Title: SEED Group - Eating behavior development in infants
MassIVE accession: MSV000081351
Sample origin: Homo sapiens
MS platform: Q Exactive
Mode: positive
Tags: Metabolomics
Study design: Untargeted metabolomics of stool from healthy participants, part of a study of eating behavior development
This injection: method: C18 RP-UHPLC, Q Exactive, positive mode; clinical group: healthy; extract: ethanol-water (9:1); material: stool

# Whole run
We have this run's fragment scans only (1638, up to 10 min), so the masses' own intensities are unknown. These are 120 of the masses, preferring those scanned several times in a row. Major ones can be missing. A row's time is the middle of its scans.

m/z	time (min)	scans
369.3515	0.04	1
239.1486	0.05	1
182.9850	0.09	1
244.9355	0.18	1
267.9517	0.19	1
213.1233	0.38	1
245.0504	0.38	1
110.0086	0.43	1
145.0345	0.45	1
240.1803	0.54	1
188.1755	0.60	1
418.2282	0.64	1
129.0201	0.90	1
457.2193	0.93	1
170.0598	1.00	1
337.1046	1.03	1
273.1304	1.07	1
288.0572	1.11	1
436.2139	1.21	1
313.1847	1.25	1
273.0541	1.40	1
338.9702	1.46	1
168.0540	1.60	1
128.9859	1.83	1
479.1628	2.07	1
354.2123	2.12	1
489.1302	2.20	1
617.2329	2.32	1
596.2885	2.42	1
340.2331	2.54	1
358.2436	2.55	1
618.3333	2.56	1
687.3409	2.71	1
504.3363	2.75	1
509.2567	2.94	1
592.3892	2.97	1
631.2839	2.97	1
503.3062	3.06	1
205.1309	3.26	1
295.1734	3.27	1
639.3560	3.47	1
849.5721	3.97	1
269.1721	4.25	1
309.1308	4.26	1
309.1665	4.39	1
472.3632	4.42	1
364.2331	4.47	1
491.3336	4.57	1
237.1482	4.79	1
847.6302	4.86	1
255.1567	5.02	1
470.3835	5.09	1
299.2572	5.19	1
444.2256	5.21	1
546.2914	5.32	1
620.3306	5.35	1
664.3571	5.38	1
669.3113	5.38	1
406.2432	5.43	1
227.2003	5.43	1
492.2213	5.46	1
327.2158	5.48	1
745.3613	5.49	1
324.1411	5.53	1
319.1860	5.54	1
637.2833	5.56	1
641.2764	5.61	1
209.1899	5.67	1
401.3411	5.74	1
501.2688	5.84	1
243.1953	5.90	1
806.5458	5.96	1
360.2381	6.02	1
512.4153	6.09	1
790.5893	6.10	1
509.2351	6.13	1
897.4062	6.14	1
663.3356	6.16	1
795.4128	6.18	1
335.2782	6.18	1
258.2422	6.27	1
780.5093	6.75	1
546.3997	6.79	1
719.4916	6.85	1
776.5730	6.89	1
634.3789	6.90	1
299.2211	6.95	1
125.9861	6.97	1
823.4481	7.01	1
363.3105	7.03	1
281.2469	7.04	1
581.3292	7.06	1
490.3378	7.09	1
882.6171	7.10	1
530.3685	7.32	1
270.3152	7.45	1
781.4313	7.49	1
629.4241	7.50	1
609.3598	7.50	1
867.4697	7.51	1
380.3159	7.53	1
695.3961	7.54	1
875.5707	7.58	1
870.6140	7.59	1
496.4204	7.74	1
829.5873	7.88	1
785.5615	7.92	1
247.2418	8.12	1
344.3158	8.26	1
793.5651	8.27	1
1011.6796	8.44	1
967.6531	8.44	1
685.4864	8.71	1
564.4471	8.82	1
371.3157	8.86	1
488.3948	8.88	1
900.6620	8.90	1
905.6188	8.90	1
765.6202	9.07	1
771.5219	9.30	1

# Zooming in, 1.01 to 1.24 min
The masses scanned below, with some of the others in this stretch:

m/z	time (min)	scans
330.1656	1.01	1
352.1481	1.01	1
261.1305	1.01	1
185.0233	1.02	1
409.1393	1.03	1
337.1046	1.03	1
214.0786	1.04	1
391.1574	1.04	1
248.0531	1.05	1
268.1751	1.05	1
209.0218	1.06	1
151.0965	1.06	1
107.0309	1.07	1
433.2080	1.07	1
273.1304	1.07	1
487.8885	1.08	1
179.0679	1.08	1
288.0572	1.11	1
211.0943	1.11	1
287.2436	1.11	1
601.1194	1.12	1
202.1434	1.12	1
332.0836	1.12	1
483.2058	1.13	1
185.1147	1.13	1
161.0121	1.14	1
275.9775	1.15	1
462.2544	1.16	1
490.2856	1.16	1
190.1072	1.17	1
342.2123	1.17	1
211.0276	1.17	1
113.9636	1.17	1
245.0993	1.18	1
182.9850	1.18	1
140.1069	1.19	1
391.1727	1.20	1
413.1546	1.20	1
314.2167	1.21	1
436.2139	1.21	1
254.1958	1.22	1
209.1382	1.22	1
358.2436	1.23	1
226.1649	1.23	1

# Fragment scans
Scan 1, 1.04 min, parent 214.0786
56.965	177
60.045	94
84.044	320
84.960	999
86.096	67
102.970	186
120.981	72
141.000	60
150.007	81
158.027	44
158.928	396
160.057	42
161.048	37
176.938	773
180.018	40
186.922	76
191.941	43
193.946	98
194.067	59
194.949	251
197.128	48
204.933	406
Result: Low-mass fragments fit 84.044 C4H6NO+, 60.045 C2H6NO+.

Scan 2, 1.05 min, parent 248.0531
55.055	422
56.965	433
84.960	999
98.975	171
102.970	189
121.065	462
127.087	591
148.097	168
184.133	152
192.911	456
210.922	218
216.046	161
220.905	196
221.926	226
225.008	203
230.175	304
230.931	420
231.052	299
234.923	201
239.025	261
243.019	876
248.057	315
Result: Low-mass fragments fit 121.065 C8H9O+, 55.055 C4H7+.

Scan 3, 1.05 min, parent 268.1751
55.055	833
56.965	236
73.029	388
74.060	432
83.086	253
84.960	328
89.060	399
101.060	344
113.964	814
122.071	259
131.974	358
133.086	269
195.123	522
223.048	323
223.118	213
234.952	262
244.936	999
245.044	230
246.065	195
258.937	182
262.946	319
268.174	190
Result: Losses from the precursor: C2H7N to 223.118. Ion formula probably C11H26NO6+. Another ion of the same compound would help confirm this.

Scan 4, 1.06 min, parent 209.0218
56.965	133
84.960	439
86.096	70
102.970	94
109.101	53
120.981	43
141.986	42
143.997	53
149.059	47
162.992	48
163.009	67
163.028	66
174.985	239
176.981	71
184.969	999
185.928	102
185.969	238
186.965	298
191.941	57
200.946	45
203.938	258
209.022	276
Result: Likely inorganic or metal-containing ion. (p = 0.65)

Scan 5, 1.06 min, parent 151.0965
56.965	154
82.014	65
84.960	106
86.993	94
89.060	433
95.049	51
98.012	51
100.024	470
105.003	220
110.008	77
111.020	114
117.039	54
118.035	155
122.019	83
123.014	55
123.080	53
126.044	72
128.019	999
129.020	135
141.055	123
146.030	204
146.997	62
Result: Ion C6H15O4+, likely [M+H]+ of C6H14O4; structure open. Much of the strong signal is not assigned to this ion.

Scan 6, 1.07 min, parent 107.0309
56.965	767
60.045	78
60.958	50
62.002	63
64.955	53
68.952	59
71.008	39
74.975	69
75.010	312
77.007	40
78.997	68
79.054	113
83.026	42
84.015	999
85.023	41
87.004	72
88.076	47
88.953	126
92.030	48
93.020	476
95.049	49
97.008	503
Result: No annotation.

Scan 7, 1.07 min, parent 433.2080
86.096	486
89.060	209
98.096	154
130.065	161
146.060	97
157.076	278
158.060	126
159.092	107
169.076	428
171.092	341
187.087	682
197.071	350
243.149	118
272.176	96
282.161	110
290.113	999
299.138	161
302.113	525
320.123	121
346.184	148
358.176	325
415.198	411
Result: Losses from the precursor: H2O to 415.198, C2H5NO2 to 358.176. Ion formula probably C21H29N4O6+. (p = 0.69).
Ranked candidates for C21H28N4O6 [M+H]+: 0.11 CC(C)CC(N)C(=O)NC(Cc1c[nH]c2ccccc12)C(=O)NC(CC(=O)O)C(=O)O | 0.07 CCC(C)C(N)C(=O)NC(Cc1c[nH]c2ccccc12)C(=O)NC(CC(=O)O)C(=O)O | 0.82 not listed

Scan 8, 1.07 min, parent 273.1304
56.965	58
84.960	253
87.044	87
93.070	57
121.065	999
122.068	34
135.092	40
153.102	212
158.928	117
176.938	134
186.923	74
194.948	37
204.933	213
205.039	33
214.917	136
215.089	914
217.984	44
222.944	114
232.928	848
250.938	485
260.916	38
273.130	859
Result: Likely inorganic or metal-containing ion. This scan alone may not settle the call. (p = 0.78)

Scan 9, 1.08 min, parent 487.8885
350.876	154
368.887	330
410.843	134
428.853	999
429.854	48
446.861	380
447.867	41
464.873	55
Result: Likely inorganic or metal-containing ion. (p = 0.80)

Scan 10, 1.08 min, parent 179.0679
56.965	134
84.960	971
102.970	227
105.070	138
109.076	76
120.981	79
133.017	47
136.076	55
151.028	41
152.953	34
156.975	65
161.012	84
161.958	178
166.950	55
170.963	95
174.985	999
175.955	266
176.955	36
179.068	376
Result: Ion formula C8H12NaO3+; adduct and structure open. Another ion of the same compound would help confirm this. Much of the strong signal is not assigned to this ion.

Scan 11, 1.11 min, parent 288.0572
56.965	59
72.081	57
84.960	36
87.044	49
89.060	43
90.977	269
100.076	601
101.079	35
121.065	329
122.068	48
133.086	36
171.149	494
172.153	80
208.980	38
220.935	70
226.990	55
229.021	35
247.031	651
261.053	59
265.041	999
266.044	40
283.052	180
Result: Low-mass fragments fit 72.081 C4H10N+.

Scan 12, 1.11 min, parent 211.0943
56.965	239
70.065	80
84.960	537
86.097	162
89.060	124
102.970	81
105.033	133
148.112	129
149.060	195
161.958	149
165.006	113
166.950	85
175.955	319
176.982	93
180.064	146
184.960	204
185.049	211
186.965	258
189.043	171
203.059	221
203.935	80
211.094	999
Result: Low-mass fragments fit 89.060 C4H9O2+, 70.065 C4H8N+.

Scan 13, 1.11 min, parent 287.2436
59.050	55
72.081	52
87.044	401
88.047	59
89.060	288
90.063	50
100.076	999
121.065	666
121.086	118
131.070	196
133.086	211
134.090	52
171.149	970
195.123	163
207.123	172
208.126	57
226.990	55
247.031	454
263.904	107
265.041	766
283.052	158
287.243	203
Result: Ion C14H31N4O2+, likely [M+H]+ of C14H30N4O2; structure open. This scan alone may not settle the call. (p = 0.90).
Ranked candidates for C14H30N4O2 [M+H]+: 0.37 N1,N12-Diacetylspermine, CC(=O)NCCCNCCCCNCCCNC(C)=O | 0.03 CC(=O)N(CCCN)CCCCN(CCCN)C(C)=O | 0.60 not listed

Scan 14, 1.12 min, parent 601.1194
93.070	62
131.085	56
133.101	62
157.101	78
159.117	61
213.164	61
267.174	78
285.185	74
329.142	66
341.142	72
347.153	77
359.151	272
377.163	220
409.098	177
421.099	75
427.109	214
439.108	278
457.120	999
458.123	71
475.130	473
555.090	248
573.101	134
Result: Low-mass fragments fit 159.117 C12H15+, 157.101 C12H13+, 131.085 C10H11+, 93.070 C7H9+.

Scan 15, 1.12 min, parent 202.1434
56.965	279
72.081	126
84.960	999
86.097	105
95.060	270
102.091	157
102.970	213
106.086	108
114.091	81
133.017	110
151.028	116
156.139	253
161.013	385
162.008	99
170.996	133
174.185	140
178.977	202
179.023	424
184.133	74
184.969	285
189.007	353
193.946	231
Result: Losses from the precursor: CH2O2 to 156.139. Ion formula probably C10H20NO3+. Much of the strong signal is not assigned to this ion.

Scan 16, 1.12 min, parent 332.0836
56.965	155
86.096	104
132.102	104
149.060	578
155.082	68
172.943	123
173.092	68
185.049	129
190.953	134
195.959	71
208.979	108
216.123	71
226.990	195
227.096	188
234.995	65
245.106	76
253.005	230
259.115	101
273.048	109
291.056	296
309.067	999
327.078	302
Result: Low-mass fragments fit 173.092 C7H13N2O3+, 86.096 C5H12N+.

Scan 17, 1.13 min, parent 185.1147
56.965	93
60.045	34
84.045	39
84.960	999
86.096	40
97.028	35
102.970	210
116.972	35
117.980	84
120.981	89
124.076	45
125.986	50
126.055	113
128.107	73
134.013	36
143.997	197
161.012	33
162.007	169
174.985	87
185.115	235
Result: Ion formula C8H18NaO3+; adduct and structure open. Another ion of the same compound would help confirm this. Much of the strong signal is not assigned to this ion.

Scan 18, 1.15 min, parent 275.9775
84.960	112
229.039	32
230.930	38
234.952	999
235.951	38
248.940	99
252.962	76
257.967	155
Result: Likely inorganic or metal-containing ion. (p = 0.80)

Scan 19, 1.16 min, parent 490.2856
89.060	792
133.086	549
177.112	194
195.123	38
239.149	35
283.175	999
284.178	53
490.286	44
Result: Ion formula probably C20H44NO12+. Another ion of the same compound would help confirm this. (p = 0.72)

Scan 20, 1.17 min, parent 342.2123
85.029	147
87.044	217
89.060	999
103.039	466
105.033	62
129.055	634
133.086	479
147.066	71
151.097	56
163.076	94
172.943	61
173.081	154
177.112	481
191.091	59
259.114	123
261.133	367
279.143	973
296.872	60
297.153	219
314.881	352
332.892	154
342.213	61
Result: Ion C14H32NO8+, likely [M+NH4]+ of C14H28O8; structure open. This scan alone may not settle the call. (p = 0.87)

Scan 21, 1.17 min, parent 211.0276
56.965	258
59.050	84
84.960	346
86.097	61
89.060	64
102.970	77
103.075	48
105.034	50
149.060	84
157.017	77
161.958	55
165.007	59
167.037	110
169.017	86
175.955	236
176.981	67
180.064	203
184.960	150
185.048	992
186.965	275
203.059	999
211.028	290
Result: Losses from the precursor: CO2 to 167.037. Low-mass fragments fit 89.060 C4H9O2+, 59.050 C3H7O+.

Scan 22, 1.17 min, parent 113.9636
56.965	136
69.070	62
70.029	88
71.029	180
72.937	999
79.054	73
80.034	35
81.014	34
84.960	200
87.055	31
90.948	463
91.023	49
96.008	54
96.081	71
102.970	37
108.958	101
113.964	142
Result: Probably not a sample metabolite as such: iron adduct ion, FeC2H4NO+. (p = 0.97)

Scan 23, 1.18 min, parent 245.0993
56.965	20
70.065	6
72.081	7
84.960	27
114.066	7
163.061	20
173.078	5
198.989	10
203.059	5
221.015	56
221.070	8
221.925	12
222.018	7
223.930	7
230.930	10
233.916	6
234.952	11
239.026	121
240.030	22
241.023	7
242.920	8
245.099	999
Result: Ion formula probably C9H18NaO6+. Another ion of the same compound would help confirm this.

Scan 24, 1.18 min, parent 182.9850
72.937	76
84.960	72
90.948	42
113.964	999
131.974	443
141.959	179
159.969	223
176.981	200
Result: Likely inorganic or metal-containing ion. (p = 0.80)

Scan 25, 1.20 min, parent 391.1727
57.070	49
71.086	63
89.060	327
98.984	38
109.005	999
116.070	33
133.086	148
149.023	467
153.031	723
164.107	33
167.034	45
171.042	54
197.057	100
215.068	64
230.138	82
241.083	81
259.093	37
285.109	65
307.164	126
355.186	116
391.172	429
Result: Low-mass fragments fit 89.060 C4H9O2+, 71.086 C5H11+.

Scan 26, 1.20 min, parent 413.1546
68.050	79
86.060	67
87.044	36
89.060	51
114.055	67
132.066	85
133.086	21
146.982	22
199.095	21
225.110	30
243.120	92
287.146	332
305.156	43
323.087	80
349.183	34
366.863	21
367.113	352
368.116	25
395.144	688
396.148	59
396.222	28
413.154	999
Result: Losses from the precursor: H2O to 395.144, C2H6O to 367.113. Low-mass fragments fit 132.066 C5H10NO3+, 114.055 C5H8NO2+, 89.060 C4H9O2+, 86.060 C4H8NO+, 68.050 C4H6N+.

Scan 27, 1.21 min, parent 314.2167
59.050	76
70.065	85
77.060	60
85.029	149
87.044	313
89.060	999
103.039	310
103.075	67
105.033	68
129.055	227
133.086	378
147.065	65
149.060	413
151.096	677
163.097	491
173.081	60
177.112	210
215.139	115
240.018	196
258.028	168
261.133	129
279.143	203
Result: Assigned ions: 163.097 C7H15O4+, 151.096 C6H15O4+, 149.060 C9H9O2+, 89.060 C4H9O2+. Ion formula probably C13H32NO7+. (p = 0.62)

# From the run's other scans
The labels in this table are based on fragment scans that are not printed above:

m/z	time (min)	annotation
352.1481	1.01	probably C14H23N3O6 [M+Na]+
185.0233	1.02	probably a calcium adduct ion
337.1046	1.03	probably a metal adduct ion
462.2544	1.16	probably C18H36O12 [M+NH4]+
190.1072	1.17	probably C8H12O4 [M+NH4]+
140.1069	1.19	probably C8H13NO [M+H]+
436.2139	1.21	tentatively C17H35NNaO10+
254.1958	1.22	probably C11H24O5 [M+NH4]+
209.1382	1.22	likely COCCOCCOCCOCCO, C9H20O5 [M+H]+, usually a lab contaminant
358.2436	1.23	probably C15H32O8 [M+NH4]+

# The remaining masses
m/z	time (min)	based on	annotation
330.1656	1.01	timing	probably [M+H]+ of the molecule that gives 352.1481 (C14H23N3O6)
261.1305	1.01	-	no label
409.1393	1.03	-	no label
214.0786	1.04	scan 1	no label
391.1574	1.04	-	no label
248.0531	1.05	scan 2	no label
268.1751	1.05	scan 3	tentatively C11H26NO6+
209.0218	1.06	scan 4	probably an inorganic or metal-containing ion
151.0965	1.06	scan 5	probably C6H14O4 [M+H]+ (the spectrum may be mixed)
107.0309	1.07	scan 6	no label
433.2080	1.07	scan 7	tentatively C21H29N4O6+
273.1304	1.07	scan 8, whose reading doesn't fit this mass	no label
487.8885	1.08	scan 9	probably an inorganic or metal-containing ion
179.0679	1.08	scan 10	probably C8H12NaO3+ (the spectrum may be mixed)
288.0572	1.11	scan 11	no label
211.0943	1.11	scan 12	no label
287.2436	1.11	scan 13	probably C14H30N4O2 [M+H]+
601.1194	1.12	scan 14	no label
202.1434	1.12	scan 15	tentatively C10H20NO3+ (the spectrum may be mixed)
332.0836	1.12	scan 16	no label
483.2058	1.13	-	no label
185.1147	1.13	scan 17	probably C8H18NaO3+ (the spectrum may be mixed)
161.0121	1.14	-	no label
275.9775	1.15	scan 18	probably an inorganic or metal-containing ion
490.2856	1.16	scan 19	tentatively C20H44NO12+
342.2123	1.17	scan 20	probably C14H28O8 [M+NH4]+
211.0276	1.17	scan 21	no label
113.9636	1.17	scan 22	probably an iron adduct ion
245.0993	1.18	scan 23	tentatively C9H18NaO6+
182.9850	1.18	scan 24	probably an inorganic or metal-containing ion
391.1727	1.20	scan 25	no label
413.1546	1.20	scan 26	no label
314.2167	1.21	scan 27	tentatively C13H32NO7+
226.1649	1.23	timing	probably [M+NH4]+ of the molecule that gives 209.1382 (likely COCCOCCOCCOCCO), usually a lab contaminant

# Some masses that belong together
- At 1.01 min, 2 masses probably come from one molecule, C14H23N3O6: 352.1481 [M+Na]+ and 330.1656 [M+H]+.
- At 1.22 min, 2 masses probably come from one molecule, likely COCCOCCOCCOCCO (C9H20O5), usually a lab contaminant: 209.1382 [M+H]+ and 226.1649 [M+NH4]+.